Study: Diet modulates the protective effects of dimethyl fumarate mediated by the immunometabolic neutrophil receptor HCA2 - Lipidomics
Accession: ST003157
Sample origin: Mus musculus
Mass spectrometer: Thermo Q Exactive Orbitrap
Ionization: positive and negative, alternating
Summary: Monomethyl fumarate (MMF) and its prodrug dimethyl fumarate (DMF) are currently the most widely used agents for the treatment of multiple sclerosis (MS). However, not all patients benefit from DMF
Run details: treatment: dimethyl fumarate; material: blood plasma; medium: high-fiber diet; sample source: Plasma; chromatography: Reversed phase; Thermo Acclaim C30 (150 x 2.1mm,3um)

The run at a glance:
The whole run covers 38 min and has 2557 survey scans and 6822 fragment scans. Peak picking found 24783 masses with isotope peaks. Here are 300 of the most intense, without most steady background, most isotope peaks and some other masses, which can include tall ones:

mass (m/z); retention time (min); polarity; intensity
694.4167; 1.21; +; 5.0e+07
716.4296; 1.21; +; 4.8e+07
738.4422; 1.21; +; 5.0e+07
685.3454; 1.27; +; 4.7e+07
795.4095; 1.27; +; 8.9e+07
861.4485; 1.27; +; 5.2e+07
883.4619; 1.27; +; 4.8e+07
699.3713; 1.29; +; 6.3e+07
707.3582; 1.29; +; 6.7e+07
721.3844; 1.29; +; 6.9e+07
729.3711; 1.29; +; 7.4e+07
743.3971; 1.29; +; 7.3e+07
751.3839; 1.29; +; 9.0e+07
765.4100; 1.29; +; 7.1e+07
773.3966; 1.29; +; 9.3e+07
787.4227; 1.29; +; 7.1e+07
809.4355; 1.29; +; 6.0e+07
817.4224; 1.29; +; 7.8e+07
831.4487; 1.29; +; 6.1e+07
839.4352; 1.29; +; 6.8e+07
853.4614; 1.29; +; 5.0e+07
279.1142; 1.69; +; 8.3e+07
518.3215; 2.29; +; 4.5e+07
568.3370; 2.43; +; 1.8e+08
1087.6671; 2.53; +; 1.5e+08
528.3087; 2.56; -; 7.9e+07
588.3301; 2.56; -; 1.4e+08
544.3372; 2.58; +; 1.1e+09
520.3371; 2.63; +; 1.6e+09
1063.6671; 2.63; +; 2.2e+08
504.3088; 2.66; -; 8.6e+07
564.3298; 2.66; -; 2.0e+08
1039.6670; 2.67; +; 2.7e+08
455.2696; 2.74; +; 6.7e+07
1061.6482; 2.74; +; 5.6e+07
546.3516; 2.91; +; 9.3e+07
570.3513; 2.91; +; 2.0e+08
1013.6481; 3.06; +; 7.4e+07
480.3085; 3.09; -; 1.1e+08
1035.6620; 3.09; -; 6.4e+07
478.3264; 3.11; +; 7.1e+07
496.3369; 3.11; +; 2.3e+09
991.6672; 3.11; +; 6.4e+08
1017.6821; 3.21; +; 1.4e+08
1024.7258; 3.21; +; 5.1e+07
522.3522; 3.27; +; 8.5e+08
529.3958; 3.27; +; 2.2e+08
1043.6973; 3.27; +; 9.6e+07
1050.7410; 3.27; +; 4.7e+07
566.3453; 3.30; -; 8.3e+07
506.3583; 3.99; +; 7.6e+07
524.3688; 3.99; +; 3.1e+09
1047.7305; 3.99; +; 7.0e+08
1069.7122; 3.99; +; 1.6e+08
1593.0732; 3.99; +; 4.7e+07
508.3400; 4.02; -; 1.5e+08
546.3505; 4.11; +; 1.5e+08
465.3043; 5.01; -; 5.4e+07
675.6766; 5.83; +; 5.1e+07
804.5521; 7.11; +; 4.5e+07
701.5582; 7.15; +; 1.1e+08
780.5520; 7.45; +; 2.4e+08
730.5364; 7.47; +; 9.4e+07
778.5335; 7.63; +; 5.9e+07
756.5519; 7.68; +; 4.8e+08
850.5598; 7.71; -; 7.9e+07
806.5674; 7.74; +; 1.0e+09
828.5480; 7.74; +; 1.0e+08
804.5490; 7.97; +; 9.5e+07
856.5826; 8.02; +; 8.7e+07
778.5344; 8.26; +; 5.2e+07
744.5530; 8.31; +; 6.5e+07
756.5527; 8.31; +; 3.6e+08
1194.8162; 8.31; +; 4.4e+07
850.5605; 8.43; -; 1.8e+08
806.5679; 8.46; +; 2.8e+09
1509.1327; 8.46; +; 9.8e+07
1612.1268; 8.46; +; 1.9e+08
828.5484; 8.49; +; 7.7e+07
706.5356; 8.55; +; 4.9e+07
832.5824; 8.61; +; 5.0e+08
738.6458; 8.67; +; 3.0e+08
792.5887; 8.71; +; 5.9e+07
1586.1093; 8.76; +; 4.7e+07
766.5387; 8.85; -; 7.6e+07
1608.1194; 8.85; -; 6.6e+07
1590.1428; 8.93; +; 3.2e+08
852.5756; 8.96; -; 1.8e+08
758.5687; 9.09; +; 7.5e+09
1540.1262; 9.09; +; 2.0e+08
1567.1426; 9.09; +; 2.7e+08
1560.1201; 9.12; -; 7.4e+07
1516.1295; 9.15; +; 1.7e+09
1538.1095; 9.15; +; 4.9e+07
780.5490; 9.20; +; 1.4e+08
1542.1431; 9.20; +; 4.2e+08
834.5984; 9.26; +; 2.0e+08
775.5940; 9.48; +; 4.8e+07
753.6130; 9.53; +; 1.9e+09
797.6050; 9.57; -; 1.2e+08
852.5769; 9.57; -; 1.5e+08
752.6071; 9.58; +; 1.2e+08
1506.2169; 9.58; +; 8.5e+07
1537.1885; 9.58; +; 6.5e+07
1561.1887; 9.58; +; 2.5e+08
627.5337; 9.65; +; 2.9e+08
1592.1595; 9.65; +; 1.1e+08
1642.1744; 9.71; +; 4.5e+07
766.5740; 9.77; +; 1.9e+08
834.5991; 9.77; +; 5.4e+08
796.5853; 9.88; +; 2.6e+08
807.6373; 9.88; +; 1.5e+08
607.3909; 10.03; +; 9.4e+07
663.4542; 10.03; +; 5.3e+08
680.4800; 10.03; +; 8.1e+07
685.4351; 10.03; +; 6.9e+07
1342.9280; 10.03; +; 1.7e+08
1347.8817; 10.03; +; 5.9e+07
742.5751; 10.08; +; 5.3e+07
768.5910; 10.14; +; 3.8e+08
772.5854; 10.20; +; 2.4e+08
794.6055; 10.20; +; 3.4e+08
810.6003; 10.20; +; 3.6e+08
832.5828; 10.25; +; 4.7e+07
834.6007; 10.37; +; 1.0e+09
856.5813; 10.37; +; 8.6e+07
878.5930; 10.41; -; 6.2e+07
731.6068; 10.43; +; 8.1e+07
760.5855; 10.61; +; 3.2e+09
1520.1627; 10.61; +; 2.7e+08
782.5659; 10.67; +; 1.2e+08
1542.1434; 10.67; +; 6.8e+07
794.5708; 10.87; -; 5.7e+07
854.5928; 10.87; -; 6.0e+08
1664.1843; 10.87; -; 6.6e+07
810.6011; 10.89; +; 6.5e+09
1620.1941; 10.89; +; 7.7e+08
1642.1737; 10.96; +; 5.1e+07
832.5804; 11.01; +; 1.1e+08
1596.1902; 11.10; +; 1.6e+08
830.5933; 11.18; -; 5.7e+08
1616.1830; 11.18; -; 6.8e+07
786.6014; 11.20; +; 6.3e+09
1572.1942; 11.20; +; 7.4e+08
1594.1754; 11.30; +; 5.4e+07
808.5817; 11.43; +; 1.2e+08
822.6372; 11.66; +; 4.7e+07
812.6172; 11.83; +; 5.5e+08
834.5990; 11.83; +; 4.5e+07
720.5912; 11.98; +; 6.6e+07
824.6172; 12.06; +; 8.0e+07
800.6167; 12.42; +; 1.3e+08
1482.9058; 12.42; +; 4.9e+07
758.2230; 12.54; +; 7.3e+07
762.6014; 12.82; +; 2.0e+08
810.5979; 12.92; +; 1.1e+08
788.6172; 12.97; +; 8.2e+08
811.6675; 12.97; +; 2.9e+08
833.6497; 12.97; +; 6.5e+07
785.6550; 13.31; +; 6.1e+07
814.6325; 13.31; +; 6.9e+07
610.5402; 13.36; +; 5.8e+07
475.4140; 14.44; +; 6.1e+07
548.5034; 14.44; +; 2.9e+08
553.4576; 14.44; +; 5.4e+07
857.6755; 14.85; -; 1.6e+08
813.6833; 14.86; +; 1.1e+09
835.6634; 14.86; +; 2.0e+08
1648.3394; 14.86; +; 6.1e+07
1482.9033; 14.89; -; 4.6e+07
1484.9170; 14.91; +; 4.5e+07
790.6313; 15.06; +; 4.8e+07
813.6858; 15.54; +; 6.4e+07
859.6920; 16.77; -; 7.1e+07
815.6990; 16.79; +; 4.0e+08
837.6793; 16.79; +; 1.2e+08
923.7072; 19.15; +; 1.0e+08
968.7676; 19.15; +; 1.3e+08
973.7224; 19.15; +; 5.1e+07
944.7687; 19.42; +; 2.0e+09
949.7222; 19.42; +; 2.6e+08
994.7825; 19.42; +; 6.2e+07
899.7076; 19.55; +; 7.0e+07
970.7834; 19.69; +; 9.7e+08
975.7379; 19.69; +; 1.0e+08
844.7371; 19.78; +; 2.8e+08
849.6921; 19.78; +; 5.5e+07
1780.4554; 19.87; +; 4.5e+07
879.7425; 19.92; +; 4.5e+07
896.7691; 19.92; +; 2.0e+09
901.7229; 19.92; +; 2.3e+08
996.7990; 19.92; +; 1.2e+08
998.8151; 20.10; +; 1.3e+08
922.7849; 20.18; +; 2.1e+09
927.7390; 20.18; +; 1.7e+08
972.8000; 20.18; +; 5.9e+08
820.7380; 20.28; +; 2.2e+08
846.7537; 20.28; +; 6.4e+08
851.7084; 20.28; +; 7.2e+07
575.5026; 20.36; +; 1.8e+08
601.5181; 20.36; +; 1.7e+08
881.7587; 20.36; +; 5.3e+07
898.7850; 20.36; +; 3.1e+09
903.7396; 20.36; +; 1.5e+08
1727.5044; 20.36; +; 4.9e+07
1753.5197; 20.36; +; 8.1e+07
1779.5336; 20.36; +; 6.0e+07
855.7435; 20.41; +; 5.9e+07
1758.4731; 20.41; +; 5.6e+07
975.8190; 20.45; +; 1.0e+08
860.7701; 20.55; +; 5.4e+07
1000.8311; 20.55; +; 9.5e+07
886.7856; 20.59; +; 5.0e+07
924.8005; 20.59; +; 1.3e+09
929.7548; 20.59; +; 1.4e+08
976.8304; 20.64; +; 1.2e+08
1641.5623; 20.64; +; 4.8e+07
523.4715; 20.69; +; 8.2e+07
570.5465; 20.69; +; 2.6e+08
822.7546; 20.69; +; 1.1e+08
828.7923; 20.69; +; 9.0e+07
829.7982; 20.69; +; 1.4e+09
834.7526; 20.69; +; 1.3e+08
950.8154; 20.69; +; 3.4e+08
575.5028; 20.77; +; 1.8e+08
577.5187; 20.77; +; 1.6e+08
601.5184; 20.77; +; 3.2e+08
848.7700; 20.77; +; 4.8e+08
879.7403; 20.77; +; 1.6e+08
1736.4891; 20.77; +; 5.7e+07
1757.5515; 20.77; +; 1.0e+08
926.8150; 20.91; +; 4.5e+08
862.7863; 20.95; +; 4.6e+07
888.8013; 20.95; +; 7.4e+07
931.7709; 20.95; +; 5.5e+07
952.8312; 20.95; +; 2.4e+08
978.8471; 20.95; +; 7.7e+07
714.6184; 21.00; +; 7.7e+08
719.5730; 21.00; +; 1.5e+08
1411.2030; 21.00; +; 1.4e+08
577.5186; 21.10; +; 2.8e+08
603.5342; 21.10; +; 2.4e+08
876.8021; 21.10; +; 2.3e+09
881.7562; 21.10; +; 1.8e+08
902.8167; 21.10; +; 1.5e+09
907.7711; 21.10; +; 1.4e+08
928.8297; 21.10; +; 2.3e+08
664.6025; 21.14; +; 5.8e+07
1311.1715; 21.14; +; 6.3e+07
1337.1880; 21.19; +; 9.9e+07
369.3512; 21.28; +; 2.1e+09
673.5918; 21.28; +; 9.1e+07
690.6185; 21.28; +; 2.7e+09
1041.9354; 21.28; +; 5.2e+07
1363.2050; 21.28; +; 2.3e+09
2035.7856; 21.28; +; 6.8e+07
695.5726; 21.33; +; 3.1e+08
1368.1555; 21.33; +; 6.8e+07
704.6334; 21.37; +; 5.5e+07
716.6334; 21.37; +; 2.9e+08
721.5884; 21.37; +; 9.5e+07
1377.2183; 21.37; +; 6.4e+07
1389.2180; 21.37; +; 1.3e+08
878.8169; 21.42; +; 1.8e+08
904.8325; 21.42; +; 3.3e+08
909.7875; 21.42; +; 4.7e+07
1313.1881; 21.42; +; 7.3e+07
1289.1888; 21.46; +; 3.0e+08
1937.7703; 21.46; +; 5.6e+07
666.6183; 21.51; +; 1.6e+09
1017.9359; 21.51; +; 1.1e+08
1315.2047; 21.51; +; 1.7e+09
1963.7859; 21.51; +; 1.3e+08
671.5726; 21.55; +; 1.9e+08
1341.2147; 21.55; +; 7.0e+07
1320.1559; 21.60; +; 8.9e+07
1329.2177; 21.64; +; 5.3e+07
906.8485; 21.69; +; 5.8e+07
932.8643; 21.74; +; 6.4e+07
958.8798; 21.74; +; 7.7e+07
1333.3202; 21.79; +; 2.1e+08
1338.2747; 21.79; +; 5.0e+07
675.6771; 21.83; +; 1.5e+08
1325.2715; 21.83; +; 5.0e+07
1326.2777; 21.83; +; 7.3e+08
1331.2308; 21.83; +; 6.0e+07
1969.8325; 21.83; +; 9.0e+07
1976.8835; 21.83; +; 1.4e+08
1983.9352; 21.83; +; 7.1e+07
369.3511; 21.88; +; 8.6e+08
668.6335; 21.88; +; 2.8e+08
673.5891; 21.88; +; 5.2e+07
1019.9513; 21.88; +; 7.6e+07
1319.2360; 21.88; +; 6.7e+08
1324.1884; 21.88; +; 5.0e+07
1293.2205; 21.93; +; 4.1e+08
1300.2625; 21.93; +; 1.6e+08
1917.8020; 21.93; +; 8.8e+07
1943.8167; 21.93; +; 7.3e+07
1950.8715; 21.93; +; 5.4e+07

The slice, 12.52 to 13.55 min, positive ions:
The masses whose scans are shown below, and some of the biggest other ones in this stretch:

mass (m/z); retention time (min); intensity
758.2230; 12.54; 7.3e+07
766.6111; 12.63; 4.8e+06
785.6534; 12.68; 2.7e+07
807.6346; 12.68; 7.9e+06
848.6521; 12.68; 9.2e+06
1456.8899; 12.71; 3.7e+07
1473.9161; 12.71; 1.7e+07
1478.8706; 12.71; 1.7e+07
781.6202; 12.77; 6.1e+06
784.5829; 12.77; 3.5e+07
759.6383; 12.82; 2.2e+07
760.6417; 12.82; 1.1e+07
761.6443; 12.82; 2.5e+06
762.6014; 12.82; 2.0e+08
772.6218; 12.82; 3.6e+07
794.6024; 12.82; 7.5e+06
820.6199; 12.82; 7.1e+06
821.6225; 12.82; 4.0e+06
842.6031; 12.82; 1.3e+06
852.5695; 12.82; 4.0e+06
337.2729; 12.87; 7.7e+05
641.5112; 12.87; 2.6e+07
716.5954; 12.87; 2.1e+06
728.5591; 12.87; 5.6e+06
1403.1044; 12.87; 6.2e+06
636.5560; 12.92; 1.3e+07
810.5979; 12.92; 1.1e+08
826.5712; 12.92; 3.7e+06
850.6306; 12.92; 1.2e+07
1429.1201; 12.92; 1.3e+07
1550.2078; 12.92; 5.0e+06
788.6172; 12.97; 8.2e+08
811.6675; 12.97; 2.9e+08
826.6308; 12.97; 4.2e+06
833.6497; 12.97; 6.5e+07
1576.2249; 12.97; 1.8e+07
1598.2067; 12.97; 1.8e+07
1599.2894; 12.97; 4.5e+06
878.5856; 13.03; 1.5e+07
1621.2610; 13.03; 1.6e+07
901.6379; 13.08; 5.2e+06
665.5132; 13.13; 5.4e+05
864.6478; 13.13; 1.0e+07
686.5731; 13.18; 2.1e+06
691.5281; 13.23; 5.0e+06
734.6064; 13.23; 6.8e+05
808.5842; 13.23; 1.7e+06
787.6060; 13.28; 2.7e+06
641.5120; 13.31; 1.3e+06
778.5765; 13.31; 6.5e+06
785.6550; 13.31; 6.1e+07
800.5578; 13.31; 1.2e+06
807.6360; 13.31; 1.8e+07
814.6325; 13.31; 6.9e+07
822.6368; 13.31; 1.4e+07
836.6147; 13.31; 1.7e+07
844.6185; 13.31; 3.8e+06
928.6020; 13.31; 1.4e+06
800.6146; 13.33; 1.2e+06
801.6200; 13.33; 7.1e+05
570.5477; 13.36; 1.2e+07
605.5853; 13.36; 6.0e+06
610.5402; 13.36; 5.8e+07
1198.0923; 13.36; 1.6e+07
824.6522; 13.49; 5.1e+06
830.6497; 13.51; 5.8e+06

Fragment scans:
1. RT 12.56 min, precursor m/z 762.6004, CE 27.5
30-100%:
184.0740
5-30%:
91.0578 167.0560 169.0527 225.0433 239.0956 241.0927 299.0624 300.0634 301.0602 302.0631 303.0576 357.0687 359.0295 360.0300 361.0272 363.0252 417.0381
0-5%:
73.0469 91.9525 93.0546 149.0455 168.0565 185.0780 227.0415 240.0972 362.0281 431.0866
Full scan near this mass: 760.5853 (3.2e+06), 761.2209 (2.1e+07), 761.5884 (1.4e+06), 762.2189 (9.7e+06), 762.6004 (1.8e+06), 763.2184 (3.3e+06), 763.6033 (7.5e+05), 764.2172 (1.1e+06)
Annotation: [M+H]+ of PC 34:0, C42H84NO8P. The spectrum may be mixed.

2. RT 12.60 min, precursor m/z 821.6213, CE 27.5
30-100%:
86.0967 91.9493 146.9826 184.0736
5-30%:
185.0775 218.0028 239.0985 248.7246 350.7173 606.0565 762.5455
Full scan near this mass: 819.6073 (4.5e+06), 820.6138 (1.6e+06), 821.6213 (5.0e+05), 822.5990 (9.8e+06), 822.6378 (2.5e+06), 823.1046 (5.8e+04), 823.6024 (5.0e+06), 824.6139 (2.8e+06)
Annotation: A weak lead: PC O-40:6, C48H86NO7P, [M+H]+. The selected precursor is its M+1 isotope peak. Estimated probability 0.65.

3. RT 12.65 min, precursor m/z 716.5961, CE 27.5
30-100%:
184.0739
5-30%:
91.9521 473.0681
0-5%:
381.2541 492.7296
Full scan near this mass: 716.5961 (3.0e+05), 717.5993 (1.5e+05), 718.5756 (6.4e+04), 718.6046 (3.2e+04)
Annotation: Best ion formula, uncertain: C41H83NO6P+. Estimated probability 0.81.
Assigned peaks:
381.2541 C22H38O3P+
184.0739 C5H15NO4P+

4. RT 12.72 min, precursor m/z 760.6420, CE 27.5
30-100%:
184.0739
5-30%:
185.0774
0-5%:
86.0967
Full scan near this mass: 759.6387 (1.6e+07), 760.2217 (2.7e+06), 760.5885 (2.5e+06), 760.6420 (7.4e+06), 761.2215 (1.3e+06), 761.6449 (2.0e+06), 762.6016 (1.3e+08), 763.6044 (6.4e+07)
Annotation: [M+H]+ of SM 38:1;O2, C43H87N2O6P. The selected precursor is its M+1 isotope peak. Estimated probability 0.93.

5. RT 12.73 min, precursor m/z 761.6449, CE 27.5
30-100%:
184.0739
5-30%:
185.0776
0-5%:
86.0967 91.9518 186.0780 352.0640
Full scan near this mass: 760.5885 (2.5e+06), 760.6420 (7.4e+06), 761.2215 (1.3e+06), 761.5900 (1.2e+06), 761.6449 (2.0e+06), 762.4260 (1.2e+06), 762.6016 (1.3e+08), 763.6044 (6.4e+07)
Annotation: [M+H]+ of SM 38:1;O2, C43H87N2O6P. The selected precursor is its M+2 isotope peak. Estimated probability 0.92. The spectrum may be mixed.

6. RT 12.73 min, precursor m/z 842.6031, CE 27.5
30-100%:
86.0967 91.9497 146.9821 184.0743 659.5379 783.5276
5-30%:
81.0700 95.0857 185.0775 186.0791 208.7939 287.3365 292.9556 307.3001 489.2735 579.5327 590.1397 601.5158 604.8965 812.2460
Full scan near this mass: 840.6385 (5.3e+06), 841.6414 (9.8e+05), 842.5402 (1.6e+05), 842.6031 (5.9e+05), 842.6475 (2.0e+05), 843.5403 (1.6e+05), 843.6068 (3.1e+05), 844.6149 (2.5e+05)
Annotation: Best ion formula, uncertain: C48H86NNaO7P+. Estimated probability 0.79.
Assigned peaks:
783.5276 C45H77NaO7P+
146.9821 C2H5NaO4P+
95.0857 C7H11+
86.0967 C5H12N+
81.0700 C6H9+

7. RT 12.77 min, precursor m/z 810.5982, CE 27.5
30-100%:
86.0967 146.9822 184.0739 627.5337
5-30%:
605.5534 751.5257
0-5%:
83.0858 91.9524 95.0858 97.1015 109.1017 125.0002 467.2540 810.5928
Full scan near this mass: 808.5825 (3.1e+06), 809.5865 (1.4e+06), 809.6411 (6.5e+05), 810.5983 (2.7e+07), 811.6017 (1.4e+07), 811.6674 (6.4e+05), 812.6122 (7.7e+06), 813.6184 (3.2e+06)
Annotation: Ion formula C44H86NNaO8P+; adduct and structure open. This scan alone may not settle the call. Estimated probability 0.93.
Assigned peaks:
810.5928 C44H86NNaO8P+ precursor
751.5257 C41H77NaO8P+
146.9822 C2H5NaO4P+
86.0967 C5H12N+

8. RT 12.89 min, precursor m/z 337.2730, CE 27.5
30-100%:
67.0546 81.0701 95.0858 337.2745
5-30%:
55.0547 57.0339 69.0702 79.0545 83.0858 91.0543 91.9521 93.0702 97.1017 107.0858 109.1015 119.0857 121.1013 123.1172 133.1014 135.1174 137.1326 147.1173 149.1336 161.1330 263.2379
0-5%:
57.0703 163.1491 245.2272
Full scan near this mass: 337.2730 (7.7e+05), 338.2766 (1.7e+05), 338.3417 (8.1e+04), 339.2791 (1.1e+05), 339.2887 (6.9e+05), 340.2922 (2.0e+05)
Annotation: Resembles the [M+H-H2O]+ spectrum of MG 18:1 (m/z 339.2894); the precursor differs by -H2. (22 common, 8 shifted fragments) Ion formula C21H37O3+. The link is tentative.
Assigned peaks:
337.2745 C21H37O3+ precursor
263.2379 C18H31O+
245.2272 C18H29+
163.1491 C12H19+
161.1330 C12H17+
149.1336 C11H17+
147.1173 C11H15+
137.1326 C10H17+
135.1174 C10H15+
133.1014 C10H13+
123.1172 C9H15+
121.1013 C9H13+
119.0857 C9H11+
109.1015 C8H13+
107.0858 C8H11+
97.1017 C7H13+
95.0858 C7H11+
93.0702 C7H9+
91.0543 C7H7+
83.0858 C6H11+
81.0701 C6H9+
79.0545 C6H7+
69.0702 C5H9+
67.0546 C5H7+
57.0703 C4H9+
57.0339 C3H5O+
55.0547 C4H7+

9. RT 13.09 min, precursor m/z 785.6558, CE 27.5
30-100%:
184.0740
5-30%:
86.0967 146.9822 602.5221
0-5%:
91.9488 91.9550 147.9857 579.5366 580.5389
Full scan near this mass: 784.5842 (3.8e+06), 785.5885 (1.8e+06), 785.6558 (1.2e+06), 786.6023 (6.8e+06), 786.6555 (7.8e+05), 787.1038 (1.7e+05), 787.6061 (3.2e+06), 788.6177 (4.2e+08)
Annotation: [M+H]+ of SM 40:2;O2, C45H89N2O6P. Estimated probability 0.92.
Assigned peaks:
184.0740 C5H15NO4P+
86.0967 C5H12N+

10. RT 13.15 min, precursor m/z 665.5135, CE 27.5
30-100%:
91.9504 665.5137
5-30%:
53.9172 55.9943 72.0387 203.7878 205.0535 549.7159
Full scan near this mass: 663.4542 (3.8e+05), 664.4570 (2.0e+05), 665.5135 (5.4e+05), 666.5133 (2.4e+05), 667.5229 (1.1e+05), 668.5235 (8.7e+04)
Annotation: Likely inorganic or metal-containing ion. Estimated probability 0.65.

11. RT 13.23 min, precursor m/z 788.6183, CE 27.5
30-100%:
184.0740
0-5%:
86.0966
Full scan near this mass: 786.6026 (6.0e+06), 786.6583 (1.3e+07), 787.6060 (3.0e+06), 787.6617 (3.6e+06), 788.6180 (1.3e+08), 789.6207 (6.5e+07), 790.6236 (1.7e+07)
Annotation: This mass peaks at the same time as that of scan 7, and together they fit one molecule, C44H86NO8P, as [M+Na]+ there and [M+H]+ here. That would make the ion C44H87NO8P+.
Assigned peaks:
184.0740 C5H15NO4P+

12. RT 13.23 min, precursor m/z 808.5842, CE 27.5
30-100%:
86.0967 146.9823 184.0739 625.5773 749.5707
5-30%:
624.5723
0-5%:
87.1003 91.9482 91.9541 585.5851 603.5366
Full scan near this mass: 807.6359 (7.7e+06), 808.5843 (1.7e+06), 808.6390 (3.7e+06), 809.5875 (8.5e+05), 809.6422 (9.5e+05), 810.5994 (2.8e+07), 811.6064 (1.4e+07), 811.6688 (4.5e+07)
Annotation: A weak lead: PC 36:2, C44H84NO8P, [M+Na]+. This scan alone may not settle the call. Estimated probability 0.67. The spectrum may be mixed.
Assigned peaks:
625.5773 C39H77O5+
146.9823 C2H5NaO4P+
86.0967 C5H12N+

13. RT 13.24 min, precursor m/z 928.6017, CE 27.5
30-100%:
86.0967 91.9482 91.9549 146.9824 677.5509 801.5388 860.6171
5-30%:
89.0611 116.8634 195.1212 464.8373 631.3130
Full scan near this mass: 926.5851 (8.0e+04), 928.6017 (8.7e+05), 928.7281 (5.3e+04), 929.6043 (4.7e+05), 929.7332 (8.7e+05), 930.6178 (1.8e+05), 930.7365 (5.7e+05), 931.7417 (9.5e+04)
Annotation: By mass alone: 89.0611 C4H9O2+, 86.0967 C5H12N+. Commonly read as 86.0967 (leucine or isoleucine immonium), though other structures fit. No confident formula. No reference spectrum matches.

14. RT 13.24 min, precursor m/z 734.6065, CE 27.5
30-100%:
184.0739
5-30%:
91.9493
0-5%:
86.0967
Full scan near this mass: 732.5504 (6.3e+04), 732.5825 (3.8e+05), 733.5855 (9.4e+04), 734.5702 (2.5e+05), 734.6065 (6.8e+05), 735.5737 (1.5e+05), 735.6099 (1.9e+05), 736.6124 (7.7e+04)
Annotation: Likely formula C41H84NO7P ([M+H]+, ion C41H85NO7P+). Estimated probability 1.00. Likely class: Glycerophospholipids.
Assigned peaks:
184.0739 C5H15NO4P+

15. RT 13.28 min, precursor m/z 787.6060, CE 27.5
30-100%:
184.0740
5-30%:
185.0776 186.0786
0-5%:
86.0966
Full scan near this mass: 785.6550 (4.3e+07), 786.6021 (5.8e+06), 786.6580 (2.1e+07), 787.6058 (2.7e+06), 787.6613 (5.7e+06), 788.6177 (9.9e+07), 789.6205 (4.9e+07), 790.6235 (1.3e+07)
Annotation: Ion formula C44H85NO8P+; adduct and structure open. Estimated probability 0.92. Likely class: Glycerophospholipids. The selected precursor is its M+1 isotope peak. The spectrum may be mixed.

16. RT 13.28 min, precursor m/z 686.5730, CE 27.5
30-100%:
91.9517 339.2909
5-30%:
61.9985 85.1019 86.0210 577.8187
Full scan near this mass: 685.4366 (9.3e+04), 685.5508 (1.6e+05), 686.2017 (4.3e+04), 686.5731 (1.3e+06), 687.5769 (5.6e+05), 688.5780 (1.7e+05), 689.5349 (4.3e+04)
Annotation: Best ion formula, uncertain: C43H76NO5+. This ion alone may not settle the call. Much of the strong signal is not assigned to this ion.

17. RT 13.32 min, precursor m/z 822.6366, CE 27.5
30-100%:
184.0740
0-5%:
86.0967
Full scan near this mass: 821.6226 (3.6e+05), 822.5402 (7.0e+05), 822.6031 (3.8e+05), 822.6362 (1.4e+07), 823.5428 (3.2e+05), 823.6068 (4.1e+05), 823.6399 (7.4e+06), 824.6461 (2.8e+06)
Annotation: Level 3: PC O-40:5 | C48H88NO7P | [M+H]+.
Assigned peaks:
184.0740 C5H15NO4P+
86.0967 C5H12N+

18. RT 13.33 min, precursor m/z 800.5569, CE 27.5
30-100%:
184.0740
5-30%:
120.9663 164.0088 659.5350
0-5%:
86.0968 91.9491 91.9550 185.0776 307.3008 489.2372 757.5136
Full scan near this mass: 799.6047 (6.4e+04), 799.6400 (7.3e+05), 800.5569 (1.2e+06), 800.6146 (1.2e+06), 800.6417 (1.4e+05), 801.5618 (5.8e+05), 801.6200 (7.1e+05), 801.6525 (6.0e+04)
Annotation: Ion formula C45H80NNaO7P+; adduct and structure open. Estimated probability 0.96. Likely class: Glycerophospholipids. This ion alone may not settle the call.
Assigned peaks:
164.0088 C2H8NNaO4P+

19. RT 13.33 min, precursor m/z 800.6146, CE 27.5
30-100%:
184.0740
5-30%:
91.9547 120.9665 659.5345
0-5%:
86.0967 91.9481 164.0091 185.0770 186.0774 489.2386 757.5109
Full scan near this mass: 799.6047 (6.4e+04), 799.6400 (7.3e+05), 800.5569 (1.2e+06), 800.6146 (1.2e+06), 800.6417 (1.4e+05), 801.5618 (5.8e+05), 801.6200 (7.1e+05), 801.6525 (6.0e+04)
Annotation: Best ion formula, uncertain: C45H87NO8P+.
Assigned peaks:
184.0740 C5H15NO4P+

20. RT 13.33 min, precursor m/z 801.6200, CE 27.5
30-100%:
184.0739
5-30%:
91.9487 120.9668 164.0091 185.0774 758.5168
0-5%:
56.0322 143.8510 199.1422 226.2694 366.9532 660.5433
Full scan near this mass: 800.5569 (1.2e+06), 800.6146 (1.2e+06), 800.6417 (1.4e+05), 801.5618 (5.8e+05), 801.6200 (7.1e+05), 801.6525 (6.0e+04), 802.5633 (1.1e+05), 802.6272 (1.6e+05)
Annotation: Best ion formula, uncertain: C45H87NO8P+.

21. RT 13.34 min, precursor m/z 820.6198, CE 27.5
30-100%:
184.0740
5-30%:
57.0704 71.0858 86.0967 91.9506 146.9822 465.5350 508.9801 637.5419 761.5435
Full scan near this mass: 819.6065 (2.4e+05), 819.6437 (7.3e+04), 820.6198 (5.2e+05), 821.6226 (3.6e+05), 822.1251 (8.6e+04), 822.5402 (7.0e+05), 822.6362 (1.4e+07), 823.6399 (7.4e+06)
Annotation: Likely formula C48H86NO7P ([M+H]+, ion C48H87NO7P+). Estimated probability 0.80. Likely class: Glycerophospholipids.
Assigned peaks:
184.0740 C5H15NO4P+
86.0967 C5H12N+
71.0858 C5H11+
57.0704 C4H9+

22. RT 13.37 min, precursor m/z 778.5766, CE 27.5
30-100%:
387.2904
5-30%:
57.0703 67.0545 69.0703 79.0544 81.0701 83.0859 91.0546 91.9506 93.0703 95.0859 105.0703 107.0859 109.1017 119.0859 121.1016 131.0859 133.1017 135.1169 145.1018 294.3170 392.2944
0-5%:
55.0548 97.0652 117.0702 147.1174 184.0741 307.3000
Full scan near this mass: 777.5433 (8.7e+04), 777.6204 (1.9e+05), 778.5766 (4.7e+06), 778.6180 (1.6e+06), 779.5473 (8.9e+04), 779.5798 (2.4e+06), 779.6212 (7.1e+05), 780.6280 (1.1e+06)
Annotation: Likely formula C45H80NO7P ([M+H]+, ion C45H81NO7P+). Estimated probability 0.98. Likely class: Glycerophospholipids.
Assigned peaks:
387.2904 C25H39O3+
307.3000 C21H39O+
294.3170 C20H40N+
184.0741 C5H15NO4P+
147.1174 C11H15+
145.1018 C11H13+
135.1169 C10H15+
133.1017 C10H13+
131.0859 C10H11+
121.1016 C9H13+
119.0859 C9H11+
117.0702 C9H9+
109.1017 C8H13+
107.0859 C8H11+
105.0703 C8H9+
97.0652 C6H9O+
95.0859 C7H11+
93.0703 C7H9+
91.0546 C7H7+
83.0859 C6H11+
81.0701 C6H9+
79.0544 C6H7+
69.0703 C5H9+
67.0545 C5H7+
57.0703 C4H9+
55.0548 C4H7+

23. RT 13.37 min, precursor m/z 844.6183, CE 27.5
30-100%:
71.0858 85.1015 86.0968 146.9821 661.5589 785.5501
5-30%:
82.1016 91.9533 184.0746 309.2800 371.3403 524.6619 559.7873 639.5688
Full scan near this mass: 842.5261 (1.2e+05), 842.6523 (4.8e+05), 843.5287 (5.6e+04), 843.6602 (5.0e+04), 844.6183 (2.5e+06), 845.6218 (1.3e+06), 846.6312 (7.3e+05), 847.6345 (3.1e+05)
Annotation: Comes out with scan 17, and together they fit one molecule, C48H88NO7P, as [M+H]+ there and [M+Na]+ here. The ion is then C48H88NNaO7P+.
Assigned peaks:
785.5501 C45H79NaO7P+
309.2800 C20H37O2+
146.9821 C2H5NaO4P+
86.0968 C5H12N+
85.1015 C6H13+
71.0858 C5H11+

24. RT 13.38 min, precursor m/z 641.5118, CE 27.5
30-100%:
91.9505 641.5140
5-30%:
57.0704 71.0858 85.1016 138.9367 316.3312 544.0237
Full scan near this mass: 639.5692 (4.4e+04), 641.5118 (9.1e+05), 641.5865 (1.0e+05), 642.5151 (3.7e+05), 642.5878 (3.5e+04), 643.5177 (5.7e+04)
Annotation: By mass alone: 85.1016 C6H13+, 71.0858 C5H11+, 57.0704 C4H9+. No confident formula. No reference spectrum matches.

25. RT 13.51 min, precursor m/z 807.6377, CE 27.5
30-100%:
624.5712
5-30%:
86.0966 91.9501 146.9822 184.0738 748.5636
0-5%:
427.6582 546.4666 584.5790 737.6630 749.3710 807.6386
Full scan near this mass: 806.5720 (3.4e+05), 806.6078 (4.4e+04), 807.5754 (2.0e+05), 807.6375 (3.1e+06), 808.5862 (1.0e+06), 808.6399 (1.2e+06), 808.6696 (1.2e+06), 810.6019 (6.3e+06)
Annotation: This mass peaks at the same time as that of scan 9, and the two masses fit one molecule, C45H89N2O6P, as [M+H]+ there and [M+Na]+ here. [M+Na]+ of SM 40:2;O2, C45H89N2O6P. Estimated probability 0.92.
Assigned peaks:
807.6386 C45H89N2NaO6P+ precursor
748.5636 C42H80NNaO6P+
146.9822 C2H5NaO4P+
86.0966 C5H12N+

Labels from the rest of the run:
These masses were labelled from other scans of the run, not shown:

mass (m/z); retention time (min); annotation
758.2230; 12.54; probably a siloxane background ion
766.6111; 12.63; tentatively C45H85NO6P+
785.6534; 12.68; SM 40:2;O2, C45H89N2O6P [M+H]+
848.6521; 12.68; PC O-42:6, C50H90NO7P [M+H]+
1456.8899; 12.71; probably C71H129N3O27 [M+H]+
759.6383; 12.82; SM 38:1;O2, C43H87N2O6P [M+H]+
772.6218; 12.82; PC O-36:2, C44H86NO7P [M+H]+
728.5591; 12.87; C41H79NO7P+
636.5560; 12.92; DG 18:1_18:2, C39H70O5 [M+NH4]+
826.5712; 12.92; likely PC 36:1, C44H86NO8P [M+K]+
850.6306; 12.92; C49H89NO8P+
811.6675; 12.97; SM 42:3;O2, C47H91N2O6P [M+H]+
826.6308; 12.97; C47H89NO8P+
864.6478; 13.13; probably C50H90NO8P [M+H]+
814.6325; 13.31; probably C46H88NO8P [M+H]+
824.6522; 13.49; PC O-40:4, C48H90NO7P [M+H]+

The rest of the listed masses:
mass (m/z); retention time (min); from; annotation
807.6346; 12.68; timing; probably [M+Na]+ of the molecule that gives 785.6534 (SM 40:2;O2)
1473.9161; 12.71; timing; probably [M+NH4]+ of the molecule that gives 1456.8899 (C71H129N3O27)
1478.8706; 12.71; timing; probably [M+Na]+ of the molecule that gives 1456.8899 (C71H129N3O27)
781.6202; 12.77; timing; probably [M+Na]+ of the molecule that gives 759.6383 (SM 38:1;O2)
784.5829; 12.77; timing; probably [M+Na]+ of the molecule that gives 762.6014 (likely PC 34:0)
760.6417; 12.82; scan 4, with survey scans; probably an isotope peak of 759.6383
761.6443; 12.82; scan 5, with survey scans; probably an isotope peak of 759.6383
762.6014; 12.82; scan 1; likely PC 34:0, C42H84NO8P [M+H]+ (the spectrum may be mixed)
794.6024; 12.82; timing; probably [M+Na]+ of the molecule that gives 772.6218 (PC O-36:2)
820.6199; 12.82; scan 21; probably C48H86NO7P [M+H]+
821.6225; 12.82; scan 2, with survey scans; probably an isotope peak of 820.6199
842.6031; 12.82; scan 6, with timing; probably [M+Na]+ of the molecule that gives 820.6199 (C48H86NO7P)
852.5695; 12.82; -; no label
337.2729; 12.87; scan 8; C21H37O3+
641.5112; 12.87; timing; probably [M+Na]+ of the molecule that gives 636.5560 (DG 18:1_18:2)
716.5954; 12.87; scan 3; tentatively C41H83NO6P+
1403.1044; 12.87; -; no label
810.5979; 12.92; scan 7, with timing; probably [M+Na]+ of the molecule that gives 826.5712 (likely PC 36:1)
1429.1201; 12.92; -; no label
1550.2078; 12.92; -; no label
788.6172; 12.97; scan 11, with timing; probably [M+H]+ of the molecule that gives 826.5712 (likely PC 36:1)
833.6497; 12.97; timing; probably [M+Na]+ of the molecule that gives 811.6675 (SM 42:3;O2)
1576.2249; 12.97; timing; probably [2M+H]+ of the molecule that gives 826.5712 (likely PC 36:1)
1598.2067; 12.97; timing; probably [2M+Na]+ of the molecule that gives 826.5712 (likely PC 36:1)
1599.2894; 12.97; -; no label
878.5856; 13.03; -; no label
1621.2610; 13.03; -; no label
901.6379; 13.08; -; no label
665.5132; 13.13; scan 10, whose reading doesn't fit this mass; no label
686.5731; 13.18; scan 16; tentatively C43H76NO5+ (the spectrum may be mixed)
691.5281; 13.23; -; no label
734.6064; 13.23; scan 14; probably C41H84NO7P [M+H]+
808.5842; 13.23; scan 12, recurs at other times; tentatively PC 36:2, C44H84NO8P [M+Na]+ (the spectrum may be mixed) (perhaps background, or a peak's tail)
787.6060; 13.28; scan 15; perhaps an isotope peak of C44H85NO8P+
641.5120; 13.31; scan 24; no label
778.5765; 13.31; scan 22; probably C45H80NO7P [M+H]+
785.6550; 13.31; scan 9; SM 40:2;O2, C45H89N2O6P [M+H]+
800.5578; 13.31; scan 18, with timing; probably [M+Na]+ of the molecule that gives 778.5765 (C45H80NO7P)
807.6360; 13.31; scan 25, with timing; probably [M+Na]+ of the molecule that gives 785.6550 (SM 40:2;O2)
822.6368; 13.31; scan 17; PC O-40:5, C48H88NO7P [M+H]+
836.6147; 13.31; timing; probably [M+Na]+ of the molecule that gives 814.6325 (C46H88NO8P)
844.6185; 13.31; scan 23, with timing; probably [M+Na]+ of the molecule that gives 822.6368 (PC O-40:5)
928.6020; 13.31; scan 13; no label
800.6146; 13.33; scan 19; tentatively C45H87NO8P+
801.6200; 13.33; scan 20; perhaps an isotope peak of C45H87NO8P+
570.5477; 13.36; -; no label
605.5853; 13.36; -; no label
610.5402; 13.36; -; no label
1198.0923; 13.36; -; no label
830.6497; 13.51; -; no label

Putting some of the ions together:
- At 12.68 min, 2 masses probably come from one molecule, SM 40:2;O2 (C45H89N2O6P): 785.6534 [M+H]+ and 807.6346 [M+Na]+.
- At 12.71 min, 3 masses probably come from one molecule, C71H129N3O27: 1456.8899 [M+H]+, 1478.8706 [M+Na]+ and 1473.9161 [M+NH4]+.
- At 12.82 min, 2 masses probably come from one molecule, likely PC 34:0 (C42H84NO8P): 762.6014 [M+H]+ and 784.5829 [M+Na]+.
- At 12.82 min, 2 masses probably come from one molecule, PC O-36:2 (C44H86NO7P): 772.6218 [M+H]+ and 794.6024 [M+Na]+.
- At 12.82 min, 2 masses probably come from one molecule, SM 38:1;O2 (C43H87N2O6P): 759.6383 [M+H]+ and 781.6202 [M+Na]+.
- At 12.82 min, 2 masses probably come from one molecule, C48H86NO7P: 820.6199 [M+H]+ and 842.6031 [M+Na]+.
- At 12.92 min, 2 masses probably come from one molecule, DG 18:1_18:2 (C39H70O5): 636.5560 [M+NH4]+ and 641.5112 [M+Na]+.
- At 12.92 min, 5 masses probably come from one molecule, likely PC 36:1 (C44H86NO8P): 826.5712 [M+K]+, 788.6172 [M+H]+, 810.5979 [M+Na]+, 1576.2249 [2M+H]+ and 1598.2067 [2M+Na]+.
- At 12.97 min, 2 masses probably come from one molecule, SM 42:3;O2 (C47H91N2O6P): 811.6675 [M+H]+ and 833.6497 [M+Na]+.
- At 13.31 min, 2 masses probably come from one molecule, SM 40:2;O2 (C45H89N2O6P): 785.6550 [M+H]+ and 807.6360 [M+Na]+.
- At 13.31 min, 2 masses probably come from one molecule, PC O-40:5 (C48H88NO7P): 822.6368 [M+H]+ and 844.6185 [M+Na]+.
- At 13.31 min, 2 masses probably come from one molecule, C45H80NO7P: 778.5765 [M+H]+ and 800.5578 [M+Na]+.
- At 13.31 min, 2 masses probably come from one molecule, C46H88NO8P: 814.6325 [M+H]+ and 836.6147 [M+Na]+.